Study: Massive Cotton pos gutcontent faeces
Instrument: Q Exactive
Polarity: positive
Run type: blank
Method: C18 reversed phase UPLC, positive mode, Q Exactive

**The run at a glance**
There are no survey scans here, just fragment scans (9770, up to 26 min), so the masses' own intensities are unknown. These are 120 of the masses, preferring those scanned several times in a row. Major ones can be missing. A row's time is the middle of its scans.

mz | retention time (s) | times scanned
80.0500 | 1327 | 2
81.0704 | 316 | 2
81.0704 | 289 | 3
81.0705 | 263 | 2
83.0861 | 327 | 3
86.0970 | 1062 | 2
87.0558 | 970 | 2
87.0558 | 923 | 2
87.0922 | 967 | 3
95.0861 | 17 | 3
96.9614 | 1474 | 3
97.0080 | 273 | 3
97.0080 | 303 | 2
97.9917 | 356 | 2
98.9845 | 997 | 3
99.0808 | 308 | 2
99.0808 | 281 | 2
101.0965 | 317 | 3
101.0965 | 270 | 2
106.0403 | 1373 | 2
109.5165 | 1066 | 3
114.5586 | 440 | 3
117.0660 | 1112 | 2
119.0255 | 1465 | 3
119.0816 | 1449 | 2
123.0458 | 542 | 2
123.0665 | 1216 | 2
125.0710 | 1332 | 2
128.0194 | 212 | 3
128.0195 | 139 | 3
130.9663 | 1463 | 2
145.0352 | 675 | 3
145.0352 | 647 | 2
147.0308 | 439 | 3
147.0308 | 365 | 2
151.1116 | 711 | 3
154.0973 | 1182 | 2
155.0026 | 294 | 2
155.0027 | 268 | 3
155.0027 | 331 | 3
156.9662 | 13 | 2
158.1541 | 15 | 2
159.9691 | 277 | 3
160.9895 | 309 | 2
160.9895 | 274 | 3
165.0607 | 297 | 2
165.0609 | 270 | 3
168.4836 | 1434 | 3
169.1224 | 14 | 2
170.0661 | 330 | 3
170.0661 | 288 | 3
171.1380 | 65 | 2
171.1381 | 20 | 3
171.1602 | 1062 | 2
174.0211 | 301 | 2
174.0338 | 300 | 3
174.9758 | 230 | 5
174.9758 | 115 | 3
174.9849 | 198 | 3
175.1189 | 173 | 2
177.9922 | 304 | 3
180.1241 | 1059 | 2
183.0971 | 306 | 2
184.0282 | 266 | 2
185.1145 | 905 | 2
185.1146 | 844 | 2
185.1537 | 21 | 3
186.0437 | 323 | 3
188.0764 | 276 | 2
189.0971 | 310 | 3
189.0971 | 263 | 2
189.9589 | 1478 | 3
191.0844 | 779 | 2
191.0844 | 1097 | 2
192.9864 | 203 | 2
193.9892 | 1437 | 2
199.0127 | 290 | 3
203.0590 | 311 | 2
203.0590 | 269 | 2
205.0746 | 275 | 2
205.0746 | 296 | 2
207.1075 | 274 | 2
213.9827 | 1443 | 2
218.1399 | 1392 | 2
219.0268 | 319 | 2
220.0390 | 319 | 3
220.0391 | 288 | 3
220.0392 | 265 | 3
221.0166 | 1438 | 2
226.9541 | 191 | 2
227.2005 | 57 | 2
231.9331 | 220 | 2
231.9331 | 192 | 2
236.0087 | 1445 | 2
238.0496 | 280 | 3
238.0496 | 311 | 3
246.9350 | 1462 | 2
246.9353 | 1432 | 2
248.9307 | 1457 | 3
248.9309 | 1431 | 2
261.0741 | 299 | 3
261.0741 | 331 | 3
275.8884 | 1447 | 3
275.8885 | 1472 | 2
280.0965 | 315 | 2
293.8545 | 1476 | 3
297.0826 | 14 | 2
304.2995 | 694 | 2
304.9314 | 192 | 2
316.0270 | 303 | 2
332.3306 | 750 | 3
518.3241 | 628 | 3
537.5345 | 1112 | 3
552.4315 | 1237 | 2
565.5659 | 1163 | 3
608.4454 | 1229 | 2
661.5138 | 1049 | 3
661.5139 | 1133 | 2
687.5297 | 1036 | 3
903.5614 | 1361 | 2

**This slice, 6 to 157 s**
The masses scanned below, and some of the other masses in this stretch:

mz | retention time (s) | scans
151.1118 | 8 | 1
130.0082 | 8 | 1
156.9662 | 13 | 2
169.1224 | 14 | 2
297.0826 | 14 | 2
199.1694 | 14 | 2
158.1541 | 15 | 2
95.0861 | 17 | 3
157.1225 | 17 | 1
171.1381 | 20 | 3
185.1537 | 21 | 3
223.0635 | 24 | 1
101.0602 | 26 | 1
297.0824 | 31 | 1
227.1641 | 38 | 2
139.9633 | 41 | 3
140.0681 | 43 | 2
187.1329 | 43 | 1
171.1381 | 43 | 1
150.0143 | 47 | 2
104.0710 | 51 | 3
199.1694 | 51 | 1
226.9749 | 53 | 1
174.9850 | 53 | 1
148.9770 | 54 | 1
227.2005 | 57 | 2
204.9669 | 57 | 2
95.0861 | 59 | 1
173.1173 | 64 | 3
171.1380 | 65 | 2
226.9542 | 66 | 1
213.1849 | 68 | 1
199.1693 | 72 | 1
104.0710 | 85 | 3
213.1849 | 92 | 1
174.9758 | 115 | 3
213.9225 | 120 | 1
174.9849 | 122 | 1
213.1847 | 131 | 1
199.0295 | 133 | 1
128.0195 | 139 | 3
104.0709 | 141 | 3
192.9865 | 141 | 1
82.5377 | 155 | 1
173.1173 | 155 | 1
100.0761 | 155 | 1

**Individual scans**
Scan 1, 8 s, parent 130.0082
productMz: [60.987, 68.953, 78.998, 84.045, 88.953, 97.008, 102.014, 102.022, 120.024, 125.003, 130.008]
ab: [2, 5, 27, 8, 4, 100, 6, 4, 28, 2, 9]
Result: Likely aluminium adduct ion: AlC3H5NO3+.

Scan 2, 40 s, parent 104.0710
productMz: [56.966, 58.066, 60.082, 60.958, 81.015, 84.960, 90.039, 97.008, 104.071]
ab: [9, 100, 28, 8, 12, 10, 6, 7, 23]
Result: Likely formula C4H9NO2 ([M+H]+, ion C4H10NO2+). Class: Carboxylic acids and derivatives.
Assigned peaks: m/z 104.071 precursor; m/z 60.082 C3H10N+ (CO2 lost); m/z 58.066 C3H8N+ (CH2O2 lost)
Possible structures for C4H9NO2 [M+H]+ (probability): 2-aminobutyric acid, CCC(N)C(=O)O 0.20; Dimethylglycine, CN(C)CC(=O)O 0.04; N-Ethylglycine, CCNCC(=O)O 0.04; something else 0.72

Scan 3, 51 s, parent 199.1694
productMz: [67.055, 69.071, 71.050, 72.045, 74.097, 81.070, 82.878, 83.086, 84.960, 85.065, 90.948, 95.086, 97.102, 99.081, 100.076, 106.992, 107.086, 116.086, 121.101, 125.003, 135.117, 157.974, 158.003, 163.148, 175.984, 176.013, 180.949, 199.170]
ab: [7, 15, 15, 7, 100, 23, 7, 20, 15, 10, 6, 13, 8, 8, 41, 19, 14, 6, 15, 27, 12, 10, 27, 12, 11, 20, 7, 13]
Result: Likely formula C12H22O2 ([M+H]+, ion C12H23O2+). Much of the strong signal is not assigned to this ion.

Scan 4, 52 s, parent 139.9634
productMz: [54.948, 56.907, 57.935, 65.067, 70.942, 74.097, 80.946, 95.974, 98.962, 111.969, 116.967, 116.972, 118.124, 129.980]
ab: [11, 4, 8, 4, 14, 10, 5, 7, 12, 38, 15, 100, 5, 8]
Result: Reads as inorganic or metal-containing ion.

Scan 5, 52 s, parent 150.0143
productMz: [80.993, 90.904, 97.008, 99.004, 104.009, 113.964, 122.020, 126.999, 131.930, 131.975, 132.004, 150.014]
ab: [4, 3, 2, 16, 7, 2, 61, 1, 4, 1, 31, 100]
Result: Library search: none. Formula: undetermined. Precursor loses H2O to 132.004, CO to 122.020, CH2O2 to 104.009.

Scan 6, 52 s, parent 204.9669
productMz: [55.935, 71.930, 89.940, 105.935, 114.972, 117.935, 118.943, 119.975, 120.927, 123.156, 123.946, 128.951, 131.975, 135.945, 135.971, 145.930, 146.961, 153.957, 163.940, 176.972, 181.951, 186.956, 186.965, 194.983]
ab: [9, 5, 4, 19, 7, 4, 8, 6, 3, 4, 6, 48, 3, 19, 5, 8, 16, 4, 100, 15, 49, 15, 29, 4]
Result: Reads as inorganic or metal-containing ion.

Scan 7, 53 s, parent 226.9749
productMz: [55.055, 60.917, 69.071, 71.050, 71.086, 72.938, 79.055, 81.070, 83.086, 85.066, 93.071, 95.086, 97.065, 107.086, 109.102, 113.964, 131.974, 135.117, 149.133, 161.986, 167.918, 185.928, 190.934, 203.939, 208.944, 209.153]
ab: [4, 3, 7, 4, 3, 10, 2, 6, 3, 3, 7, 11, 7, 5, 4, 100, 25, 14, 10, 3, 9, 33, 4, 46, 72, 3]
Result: Reads as inorganic or metal-containing ion.

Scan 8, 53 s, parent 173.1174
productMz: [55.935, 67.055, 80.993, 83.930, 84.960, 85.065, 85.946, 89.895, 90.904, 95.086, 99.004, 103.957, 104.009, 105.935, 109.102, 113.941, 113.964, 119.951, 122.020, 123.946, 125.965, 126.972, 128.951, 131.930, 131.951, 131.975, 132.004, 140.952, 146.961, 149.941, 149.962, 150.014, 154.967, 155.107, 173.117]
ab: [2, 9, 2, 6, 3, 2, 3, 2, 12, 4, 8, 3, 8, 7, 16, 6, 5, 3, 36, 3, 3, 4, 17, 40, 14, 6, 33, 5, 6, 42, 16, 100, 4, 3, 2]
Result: Tentative composition C9H17O3+. This ion alone may not settle the call. Much of the strong signal is not assigned to this ion.

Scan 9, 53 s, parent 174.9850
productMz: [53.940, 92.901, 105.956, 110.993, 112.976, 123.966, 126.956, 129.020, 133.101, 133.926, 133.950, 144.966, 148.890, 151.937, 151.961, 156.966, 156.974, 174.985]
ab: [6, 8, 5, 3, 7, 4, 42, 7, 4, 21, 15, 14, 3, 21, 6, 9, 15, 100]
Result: Reads as inorganic or metal-containing ion.

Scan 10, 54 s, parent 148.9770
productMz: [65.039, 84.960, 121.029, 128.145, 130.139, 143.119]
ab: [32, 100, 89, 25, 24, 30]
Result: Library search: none. Formula: undetermined. Precursor loses CH2O2 + H2O to 84.960.

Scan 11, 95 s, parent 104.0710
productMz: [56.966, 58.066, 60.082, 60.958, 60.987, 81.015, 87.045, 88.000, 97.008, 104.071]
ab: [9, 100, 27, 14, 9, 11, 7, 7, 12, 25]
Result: Likely formula C4H9NO2 ([M+H]+, ion C4H10NO2+). Class: Carboxylic acids and derivatives.
Assigned peaks: m/z 104.071 precursor; m/z 87.045 C4H7O2+ (NH3 lost); m/z 60.082 C3H10N+ (CO2 lost); m/z 58.066 C3H8N+ (CH2O2 lost)
Possible structures for C4H9NO2 [M+H]+ (probability): 2-aminobutyric acid, CCC(N)C(=O)O 0.19; Dimethylglycine, CN(C)CC(=O)O 0.04; N-Ethylglycine, CCNCC(=O)O 0.04; something else 0.73

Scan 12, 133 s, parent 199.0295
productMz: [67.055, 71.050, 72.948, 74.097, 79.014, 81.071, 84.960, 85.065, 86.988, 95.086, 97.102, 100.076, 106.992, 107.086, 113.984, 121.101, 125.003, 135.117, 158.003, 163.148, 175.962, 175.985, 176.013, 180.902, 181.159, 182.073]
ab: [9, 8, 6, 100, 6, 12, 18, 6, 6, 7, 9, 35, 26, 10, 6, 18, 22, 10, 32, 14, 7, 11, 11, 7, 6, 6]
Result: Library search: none. Formula: undetermined. Fragments with one fitting formula: 71.050 C4H7O+, 67.055 C5H7+.

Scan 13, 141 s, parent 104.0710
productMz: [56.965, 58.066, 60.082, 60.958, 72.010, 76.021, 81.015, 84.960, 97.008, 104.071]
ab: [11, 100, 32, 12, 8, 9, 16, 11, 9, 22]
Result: Likely formula C4H9NO2 ([M+H]+, ion C4H10NO2+). Class: Carboxylic acids and derivatives.
Assigned peaks: m/z 104.071 precursor; m/z 60.082 C3H10N+ (CO2 lost); m/z 58.066 C3H8N+ (CH2O2 lost)
Possible structures for C4H9NO2 [M+H]+ (probability): 2-aminobutyric acid, CCC(N)C(=O)O 0.20; Dimethylglycine, CN(C)CC(=O)O 0.04; N-Ethylglycine, CCNCC(=O)O 0.04; something else 0.72

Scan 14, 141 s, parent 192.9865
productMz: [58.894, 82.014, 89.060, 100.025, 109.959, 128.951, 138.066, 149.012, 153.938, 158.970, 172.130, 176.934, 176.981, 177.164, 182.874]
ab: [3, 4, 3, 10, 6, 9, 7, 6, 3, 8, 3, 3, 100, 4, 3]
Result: Reads as inorganic or metal-containing ion.

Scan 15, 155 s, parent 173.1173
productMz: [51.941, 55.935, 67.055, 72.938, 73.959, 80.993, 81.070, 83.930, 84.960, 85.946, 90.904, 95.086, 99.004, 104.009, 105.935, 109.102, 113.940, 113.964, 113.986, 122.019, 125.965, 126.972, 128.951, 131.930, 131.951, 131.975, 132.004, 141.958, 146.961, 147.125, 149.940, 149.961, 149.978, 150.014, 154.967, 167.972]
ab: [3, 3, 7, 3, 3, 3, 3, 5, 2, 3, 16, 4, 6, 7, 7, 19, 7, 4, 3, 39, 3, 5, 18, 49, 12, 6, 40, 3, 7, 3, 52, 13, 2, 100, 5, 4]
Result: Tentative composition C9H17O3+. This ion alone may not settle the call. Much of the strong signal is not assigned to this ion.

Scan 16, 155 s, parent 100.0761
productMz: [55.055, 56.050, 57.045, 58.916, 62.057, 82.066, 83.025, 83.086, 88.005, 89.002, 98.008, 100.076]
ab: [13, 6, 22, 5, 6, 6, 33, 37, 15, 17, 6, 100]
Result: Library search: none. Formula: undetermined. Precursor loses H2O to 82.066, CH3NO to 55.055. Fragments with one fitting formula: 82.066 C5H8N+, 57.045 C2H5N2+, 56.050 C3H6N+, 55.055 C4H7+.

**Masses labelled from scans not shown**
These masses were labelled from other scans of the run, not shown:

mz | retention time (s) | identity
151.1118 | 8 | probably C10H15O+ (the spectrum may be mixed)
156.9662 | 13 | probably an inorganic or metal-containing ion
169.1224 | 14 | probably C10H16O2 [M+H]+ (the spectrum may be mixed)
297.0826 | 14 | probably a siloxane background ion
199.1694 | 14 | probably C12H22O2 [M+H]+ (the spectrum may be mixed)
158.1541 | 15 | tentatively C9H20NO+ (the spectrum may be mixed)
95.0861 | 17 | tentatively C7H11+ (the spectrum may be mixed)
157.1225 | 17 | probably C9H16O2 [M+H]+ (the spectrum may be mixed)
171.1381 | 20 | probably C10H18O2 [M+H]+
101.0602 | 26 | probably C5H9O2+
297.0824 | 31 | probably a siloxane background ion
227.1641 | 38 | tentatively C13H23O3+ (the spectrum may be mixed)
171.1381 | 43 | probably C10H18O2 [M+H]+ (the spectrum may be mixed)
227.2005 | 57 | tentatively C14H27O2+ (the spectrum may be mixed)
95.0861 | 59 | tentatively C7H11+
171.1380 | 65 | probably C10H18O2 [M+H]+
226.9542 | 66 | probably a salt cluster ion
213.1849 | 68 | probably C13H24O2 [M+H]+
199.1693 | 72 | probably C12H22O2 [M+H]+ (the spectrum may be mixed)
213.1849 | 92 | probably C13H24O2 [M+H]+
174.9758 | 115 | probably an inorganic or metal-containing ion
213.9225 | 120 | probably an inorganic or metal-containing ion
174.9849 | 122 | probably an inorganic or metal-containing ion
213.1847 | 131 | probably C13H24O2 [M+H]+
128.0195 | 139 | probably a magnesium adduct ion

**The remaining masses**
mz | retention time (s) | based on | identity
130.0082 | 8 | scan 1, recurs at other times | probably an aluminium adduct ion (perhaps background, or a peak's tail)
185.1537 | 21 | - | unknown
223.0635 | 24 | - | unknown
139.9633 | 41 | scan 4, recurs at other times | probably an inorganic or metal-containing ion (perhaps background, or a peak's tail)
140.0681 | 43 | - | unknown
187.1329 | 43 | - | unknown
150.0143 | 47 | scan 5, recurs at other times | unknown (perhaps background, or a peak's tail)
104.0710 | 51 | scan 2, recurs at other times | probably C4H9NO2 [M+H]+ (perhaps background, or a peak's tail)
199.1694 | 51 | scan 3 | probably C12H22O2 [M+H]+ (the spectrum may be mixed)
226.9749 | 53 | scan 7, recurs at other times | probably an inorganic or metal-containing ion (perhaps background, or a peak's tail)
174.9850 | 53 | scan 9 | probably an inorganic or metal-containing ion
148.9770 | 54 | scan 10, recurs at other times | unknown (perhaps background, or a peak's tail)
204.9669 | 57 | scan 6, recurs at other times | probably an inorganic or metal-containing ion (perhaps background, or a peak's tail)
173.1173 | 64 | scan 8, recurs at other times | tentatively C9H17O3+ (the spectrum may be mixed) (perhaps background, or a peak's tail)
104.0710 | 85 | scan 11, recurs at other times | probably C4H9NO2 [M+H]+ (perhaps background, or a peak's tail)
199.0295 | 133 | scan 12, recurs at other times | unknown (perhaps background, or a peak's tail)
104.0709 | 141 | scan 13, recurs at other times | probably C4H9NO2 [M+H]+ (perhaps background, or a peak's tail)
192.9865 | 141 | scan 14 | probably an inorganic or metal-containing ion
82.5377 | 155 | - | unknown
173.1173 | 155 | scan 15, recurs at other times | tentatively C9H17O3+ (the spectrum may be mixed) (perhaps background, or a peak's tail)
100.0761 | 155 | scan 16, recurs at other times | unknown (perhaps background, or a peak's tail)